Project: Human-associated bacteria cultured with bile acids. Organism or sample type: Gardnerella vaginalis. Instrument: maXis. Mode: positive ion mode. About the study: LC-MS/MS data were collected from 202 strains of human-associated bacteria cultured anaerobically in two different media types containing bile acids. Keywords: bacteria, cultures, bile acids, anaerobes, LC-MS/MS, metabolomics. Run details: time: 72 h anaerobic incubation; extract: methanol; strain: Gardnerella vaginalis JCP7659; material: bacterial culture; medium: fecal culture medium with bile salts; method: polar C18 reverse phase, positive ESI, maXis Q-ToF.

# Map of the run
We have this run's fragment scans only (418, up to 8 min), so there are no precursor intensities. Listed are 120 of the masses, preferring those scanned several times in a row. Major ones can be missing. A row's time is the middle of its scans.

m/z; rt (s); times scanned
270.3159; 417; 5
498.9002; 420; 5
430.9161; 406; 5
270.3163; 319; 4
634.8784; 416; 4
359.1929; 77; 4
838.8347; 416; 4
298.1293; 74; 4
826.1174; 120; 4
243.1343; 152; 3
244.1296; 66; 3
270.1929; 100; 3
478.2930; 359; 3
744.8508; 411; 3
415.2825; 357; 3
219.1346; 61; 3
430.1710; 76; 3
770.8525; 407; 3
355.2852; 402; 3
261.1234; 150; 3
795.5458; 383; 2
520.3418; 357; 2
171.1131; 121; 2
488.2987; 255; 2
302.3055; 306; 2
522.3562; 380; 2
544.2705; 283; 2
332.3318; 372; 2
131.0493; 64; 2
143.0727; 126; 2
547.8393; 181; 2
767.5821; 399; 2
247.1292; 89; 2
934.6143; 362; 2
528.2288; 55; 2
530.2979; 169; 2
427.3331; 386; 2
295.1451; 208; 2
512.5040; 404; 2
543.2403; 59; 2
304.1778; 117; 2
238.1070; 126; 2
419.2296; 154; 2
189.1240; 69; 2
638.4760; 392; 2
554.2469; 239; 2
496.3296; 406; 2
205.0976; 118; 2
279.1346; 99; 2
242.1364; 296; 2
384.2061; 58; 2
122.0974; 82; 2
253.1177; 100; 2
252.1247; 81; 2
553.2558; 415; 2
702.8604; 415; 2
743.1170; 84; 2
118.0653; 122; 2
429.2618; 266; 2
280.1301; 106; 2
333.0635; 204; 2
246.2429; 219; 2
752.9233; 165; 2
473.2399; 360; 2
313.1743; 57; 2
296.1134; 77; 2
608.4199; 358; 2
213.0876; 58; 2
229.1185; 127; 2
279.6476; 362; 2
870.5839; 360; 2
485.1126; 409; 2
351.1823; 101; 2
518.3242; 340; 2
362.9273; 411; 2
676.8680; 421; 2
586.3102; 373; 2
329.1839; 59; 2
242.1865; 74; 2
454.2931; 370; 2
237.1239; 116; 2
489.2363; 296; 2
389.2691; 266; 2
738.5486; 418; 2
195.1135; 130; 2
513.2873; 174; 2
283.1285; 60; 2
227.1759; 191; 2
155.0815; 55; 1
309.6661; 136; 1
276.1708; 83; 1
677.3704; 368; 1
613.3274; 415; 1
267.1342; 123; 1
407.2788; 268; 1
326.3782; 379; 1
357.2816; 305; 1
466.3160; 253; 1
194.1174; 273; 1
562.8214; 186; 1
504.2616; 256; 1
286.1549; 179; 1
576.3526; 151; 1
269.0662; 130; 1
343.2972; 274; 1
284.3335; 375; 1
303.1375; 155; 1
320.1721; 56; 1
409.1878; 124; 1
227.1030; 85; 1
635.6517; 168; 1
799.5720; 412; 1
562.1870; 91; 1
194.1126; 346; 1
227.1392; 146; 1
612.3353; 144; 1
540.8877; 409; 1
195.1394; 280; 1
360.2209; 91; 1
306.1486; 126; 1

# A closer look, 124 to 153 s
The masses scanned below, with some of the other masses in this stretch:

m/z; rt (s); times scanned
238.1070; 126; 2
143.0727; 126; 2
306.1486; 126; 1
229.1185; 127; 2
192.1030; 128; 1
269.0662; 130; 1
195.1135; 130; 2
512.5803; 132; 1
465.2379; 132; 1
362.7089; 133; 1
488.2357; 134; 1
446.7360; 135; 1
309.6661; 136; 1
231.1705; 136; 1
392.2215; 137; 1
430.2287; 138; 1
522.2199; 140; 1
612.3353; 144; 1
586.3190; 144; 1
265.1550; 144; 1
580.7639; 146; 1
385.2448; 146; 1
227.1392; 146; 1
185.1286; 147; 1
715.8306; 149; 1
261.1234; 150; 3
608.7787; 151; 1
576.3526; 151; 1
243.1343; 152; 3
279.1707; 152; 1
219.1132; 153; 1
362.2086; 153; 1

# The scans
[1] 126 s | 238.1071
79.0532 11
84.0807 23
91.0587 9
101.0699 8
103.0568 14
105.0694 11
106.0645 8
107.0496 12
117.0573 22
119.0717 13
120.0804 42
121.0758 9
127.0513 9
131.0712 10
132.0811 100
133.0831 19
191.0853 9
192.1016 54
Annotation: C12H16NO4+; most likely C12H15NO4 as [M+H]+. No structure assigned.
Assigned peaks: 84.0807 C5H10N+ loss of C7H6O4; 105.0694 C8H9+ loss of C4H7NO4; 106.0645 C7H8N+ loss of C5H8O4; 107.0496 C7H7O+ loss of C5H9NO3; 117.0573 C8H7N+•; 120.0804 C8H10N+ loss of C4H6O4; 131.0712 C6H11O3+ loss of C6H5NO; 132.0811 C9H10N+ loss of C3H6O4; 192.1016 C11H14NO2+ loss of CH2O2

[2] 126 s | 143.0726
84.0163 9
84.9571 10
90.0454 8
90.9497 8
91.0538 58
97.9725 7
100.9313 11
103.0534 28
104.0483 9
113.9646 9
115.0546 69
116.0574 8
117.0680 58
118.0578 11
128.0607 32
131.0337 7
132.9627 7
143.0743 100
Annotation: Low-mass fragments fit 115.0546 C9H7+.

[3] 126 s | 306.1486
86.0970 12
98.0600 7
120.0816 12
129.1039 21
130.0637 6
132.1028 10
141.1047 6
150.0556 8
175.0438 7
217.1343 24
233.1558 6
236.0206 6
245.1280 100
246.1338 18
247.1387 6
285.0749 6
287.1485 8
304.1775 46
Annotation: Tentative composition C12H24N3O4S+. This scan alone may not settle the call. Some main peaks are unassigned, so the spectrum may be mixed.

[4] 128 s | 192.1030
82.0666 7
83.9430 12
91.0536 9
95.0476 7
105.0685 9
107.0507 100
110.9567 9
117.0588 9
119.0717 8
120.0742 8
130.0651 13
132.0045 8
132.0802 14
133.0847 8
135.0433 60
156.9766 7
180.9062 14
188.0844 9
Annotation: Ion formula C11H14NO2+; adduct and structure open. This scan alone may not settle the call. Some main peaks are unassigned, so the spectrum may be mixed.

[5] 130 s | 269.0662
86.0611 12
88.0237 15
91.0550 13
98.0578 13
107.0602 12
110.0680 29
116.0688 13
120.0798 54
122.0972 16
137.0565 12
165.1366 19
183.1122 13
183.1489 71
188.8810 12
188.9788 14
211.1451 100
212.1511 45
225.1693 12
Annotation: Low-mass fragments fit 107.0602 C6H7N2+, 91.0550 C7H7+, 86.0611 C4H8NO+.

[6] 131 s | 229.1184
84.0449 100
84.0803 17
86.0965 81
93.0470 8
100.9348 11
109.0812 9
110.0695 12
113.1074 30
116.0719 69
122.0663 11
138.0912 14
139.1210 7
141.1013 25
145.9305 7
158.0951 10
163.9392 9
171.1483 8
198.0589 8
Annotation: Ion formula C10H17N2O4+; adduct and structure open. This scan alone may not settle the call.
Assigned peaks: 84.0449 C4H6NO+ loss of C6H11NO3; 84.0803 C5H10N+ loss of C5H7NO4; 86.0965 C5H12N+ loss of C5H5NO4; 113.1074 C6H13N2+ loss of C4H4O4; 138.0912 C8H12NO+ loss of C2H5NO3

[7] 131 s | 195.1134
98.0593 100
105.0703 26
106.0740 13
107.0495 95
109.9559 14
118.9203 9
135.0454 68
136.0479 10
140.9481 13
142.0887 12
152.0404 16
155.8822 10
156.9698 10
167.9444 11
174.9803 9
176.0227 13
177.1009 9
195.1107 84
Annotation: The ion at 98.0593 would be the monomer if this is a proton-bound dimer. Low-mass fragments fit 107.0495 C7H7O+, 105.0703 C8H9+.

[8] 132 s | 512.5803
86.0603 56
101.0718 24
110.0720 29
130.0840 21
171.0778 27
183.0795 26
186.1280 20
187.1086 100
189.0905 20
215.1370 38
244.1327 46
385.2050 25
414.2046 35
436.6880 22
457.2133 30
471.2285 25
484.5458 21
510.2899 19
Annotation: Low-mass fragments fit 101.0718 C4H9N2O+, 86.0603 C4H8NO+.

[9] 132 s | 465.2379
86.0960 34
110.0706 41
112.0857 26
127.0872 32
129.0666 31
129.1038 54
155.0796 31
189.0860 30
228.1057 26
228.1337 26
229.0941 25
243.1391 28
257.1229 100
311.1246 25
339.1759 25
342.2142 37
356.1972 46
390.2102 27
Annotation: Low-mass fragments fit 127.0872 C6H11N2O+, 110.0706 C5H8N3+, 86.0960 C5H12N+. Commonly read as 110.0706 (histidine immonium), 86.0960 (leucine or isoleucine immonium), though other structures fit.

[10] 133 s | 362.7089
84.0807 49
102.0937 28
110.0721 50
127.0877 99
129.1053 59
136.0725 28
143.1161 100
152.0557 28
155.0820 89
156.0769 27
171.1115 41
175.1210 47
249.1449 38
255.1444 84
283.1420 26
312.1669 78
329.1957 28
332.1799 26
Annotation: Low-mass fragments fit 127.0877 C6H11N2O+, 84.0807 C5H10N+. Commonly read as 84.0807 (lysine or pipecolate immonium), though other structures fit.

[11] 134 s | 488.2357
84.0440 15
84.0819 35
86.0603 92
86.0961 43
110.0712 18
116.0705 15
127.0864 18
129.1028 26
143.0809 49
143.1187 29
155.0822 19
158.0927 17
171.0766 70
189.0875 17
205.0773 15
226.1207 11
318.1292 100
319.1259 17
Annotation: C20H34N5O9+; most likely C20H33N5O9 as [M+H]+. No structure assigned.
Assigned peaks: 84.0440 C4H6NO+; 86.0603 C4H8NO+; 86.0961 C5H12N+; 110.0712 C5H8N3+; 116.0705 C5H10NO2+; 127.0864 C6H11N2O+; 129.1028 C6H13N2O+; 143.0809 C6H11N2O2+; 143.1187 C7H15N2O+; 155.0822 C7H11N2O2+; 158.0927 C6H12N3O2+; 171.0766 C7H11N2O3+; 189.0875 C7H13N2O4+; 205.0773 C14H9N2+; 318.1292 C12H20N3O7+ loss of C8H14N2O2; 319.1259 C11H19N4O7+ loss of C9H15NO2
Chance of each structure for C20H33N5O9 [M+H]+: CC(C)CC(NC(=O)CN)C(=O)N1CC(O)CC1C(=O)NCC(=O)NC(CCC(=O)O)C(=O)O (0.25); CCC(C)C(NC(=O)CN)C(=O)N1CC(O)CC1C(=O)NCC(=O)NC(CCC(=O)O)C(=O)O (in silico) (0.03); other (0.72)

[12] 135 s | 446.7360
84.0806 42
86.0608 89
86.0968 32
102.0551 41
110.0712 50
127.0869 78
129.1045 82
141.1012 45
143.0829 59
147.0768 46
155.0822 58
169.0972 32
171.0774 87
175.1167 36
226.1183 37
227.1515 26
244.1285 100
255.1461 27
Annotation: Low-mass fragments fit 147.0768 C5H11N2O3+, 110.0712 C5H8N3+, 102.0551 C4H8NO2+, 86.0968 C5H12N+, 86.0608 C4H8NO+, 84.0806 C5H10N+. Commonly read as 110.0712 (histidine immonium), 86.0968 (leucine or isoleucine immonium), 84.0806 (lysine or pipecolate immonium), though other structures fit.

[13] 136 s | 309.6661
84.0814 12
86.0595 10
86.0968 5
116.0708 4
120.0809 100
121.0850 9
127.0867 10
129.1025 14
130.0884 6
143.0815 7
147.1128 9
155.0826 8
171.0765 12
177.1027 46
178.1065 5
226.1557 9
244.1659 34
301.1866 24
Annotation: Low-mass fragments fit 86.0595 C4H8NO+, 84.0814 C5H10N+.

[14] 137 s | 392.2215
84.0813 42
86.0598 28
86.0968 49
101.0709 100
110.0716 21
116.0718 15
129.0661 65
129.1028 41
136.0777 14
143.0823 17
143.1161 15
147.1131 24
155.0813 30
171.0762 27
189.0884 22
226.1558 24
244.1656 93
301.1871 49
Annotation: Low-mass fragments fit 171.0762 C7H11N2O3+, 147.1131 C6H15N2O2+, 129.1028 C6H13N2O+, 129.0661 C5H9N2O2+, 116.0718 C5H10NO2+, 101.0709 C4H9N2O+, 86.0968 C5H12N+, 86.0598 C4H8NO+, 84.0813 C5H10N+. Commonly read as 86.0968 (leucine or isoleucine immonium), 84.0813 (lysine or pipecolate immonium), though other structures fit. Candidate ion formulas, none certain: C17H34N3O5S+ 0.13.

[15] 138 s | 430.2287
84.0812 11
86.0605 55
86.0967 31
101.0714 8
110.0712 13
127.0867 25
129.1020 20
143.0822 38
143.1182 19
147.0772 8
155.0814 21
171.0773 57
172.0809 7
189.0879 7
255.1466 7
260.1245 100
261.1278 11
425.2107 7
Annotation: Tentative composition C18H32N5O7+.
Assigned peaks: 84.0812 C5H10N+; 86.0605 C4H8NO+; 86.0967 C5H12N+; 101.0714 C4H9N2O+; 110.0712 C5H8N3+; 127.0867 C6H11N2O+; 129.1020 C6H13N2O+; 143.0822 C6H11N2O2+; 143.1182 C7H15N2O+; 147.0772 C5H11N2O3+; 155.0814 C7H11N2O2+; 171.0773 C7H11N2O3+; 189.0879 C7H13N2O4+; 255.1466 C11H19N4O3+ loss of C7H13NO4; 260.1245 C10H18N3O5+ loss of C8H14N2O2

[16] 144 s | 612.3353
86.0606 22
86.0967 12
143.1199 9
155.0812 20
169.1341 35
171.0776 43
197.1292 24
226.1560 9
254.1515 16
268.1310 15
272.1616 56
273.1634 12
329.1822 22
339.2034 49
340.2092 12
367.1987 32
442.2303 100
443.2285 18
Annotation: Tentative composition C27H46N7O9+.
Assigned peaks: 86.0606 C4H8NO+; 86.0967 C5H12N+; 155.0812 C7H11N2O2+; 169.1341 C9H17N2O+; 171.0776 C7H11N2O3+; 197.1292 C10H17N2O2+; 226.1560 C11H20N3O2+; 442.2303 C19H32N5O7+ loss of C8H14N2O2; 443.2285 C22H35O9+ loss of C5H11N7

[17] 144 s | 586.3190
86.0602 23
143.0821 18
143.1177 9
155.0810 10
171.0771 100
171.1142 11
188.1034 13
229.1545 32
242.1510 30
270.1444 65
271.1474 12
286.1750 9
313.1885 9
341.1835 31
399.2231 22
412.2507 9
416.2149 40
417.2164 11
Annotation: C25H44N7O9+; most likely C25H43N7O9 as [M+H]+. No structure assigned.
Assigned peaks: 86.0602 C4H8NO+; 143.0821 C6H11N2O2+; 143.1177 C7H15N2O+; 155.0810 C7H11N2O2+; 171.0771 C7H11N2O3+; 188.1034 C7H14N3O3+; 229.1545 C11H21N2O3+; 242.1510 C11H20N3O3+; 270.1444 C12H20N3O4+; 313.1885 C14H25N4O4+; 341.1835 C15H25N4O5+; 412.2507 C14H34N7O7+ loss of C11H10O2; 416.2149 C17H30N5O7+ loss of C8H14N2O2

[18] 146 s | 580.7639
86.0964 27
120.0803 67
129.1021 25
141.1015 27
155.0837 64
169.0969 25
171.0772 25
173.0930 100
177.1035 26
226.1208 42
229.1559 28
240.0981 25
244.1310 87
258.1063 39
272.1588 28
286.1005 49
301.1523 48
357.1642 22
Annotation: Low-mass fragments fit 120.0803 C8H10N+, 86.0964 C5H12N+. Commonly read as 120.0803 (phenylalanine immonium), 86.0964 (leucine or isoleucine immonium), though other structures fit.

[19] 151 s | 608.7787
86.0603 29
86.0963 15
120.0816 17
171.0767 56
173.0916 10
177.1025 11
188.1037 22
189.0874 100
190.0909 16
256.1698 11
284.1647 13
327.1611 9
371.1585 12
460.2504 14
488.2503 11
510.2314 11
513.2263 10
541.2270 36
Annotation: Low-mass fragments fit 173.0916 C7H13N2O3+, 171.0767 C7H11N2O3+, 120.0816 C8H10N+, 86.0963 C5H12N+, 86.0603 C4H8NO+. Commonly read as 120.0816 (phenylalanine immonium), 86.0963 (leucine or isoleucine immonium), though other structures fit.

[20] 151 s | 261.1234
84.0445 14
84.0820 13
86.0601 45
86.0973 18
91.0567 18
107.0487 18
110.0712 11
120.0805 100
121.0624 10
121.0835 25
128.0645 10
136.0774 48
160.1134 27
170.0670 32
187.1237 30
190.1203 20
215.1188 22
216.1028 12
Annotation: C14H17N2O3+; most likely C14H16N2O3 as [M+H]+. No structure assigned.
Assigned peaks: 84.0445 C4H6NO+ loss of C10H11NO2; 86.0601 C4H8NO+ loss of C10H9NO2; 86.0973 C5H12N+ loss of C9H5NO3; 107.0487 C7H7O+ loss of C7H10N2O2; 120.0805 C8H10N+ loss of C6H7NO3; 187.1237 C12H15N2+ loss of C2H2O3; 215.1188 C13H15N2O+ loss of CH2O2; 216.1028 C13H14NO2+ loss of CH3NO
Chance of each structure for C14H16N2O3 [M+H]+: cyclo(-L-Phe-D-6-Hyp), O=C1C(Cc2ccccc2)N=C(O)C2(O)CCCN12 (0.04); O=C1NC(Cc2ccccc2)C(=O)N2CCC(O)C12 (0.04); cyclo(Phe-4-Hyp), O=C1C(Cc2ccccc2)N=C(O)C2CC(O)CN12 (0.04); other (0.88)

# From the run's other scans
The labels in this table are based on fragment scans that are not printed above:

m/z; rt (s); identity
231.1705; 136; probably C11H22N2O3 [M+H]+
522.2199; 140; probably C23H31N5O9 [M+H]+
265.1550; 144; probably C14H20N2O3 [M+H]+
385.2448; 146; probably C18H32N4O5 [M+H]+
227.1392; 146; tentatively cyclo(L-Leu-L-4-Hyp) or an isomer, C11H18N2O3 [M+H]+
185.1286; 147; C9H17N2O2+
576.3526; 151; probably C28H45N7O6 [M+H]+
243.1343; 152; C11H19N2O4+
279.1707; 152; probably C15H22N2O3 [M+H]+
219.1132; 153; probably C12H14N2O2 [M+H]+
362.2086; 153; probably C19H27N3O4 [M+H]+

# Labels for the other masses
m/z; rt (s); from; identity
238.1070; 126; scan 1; probably C12H15NO4 [M+H]+
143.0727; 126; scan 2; unassigned
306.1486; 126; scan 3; tentatively C12H24N3O4S+ (the spectrum may be mixed)
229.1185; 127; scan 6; probably C10H17N2O4+
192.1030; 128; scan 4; probably C11H14NO2+ (the spectrum may be mixed)
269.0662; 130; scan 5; unassigned
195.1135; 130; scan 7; unassigned
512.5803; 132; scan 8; unassigned
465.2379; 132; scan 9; unassigned
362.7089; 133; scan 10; unassigned
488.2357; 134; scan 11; probably C20H33N5O9 [M+H]+
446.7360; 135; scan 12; unassigned
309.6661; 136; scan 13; unassigned
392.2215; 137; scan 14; unassigned
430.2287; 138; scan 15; tentatively C18H32N5O7+
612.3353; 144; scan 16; tentatively C27H46N7O9+
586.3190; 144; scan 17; probably C25H43N7O9 [M+H]+
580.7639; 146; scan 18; unassigned
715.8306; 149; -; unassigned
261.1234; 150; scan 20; probably C14H16N2O3 [M+H]+
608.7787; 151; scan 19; unassigned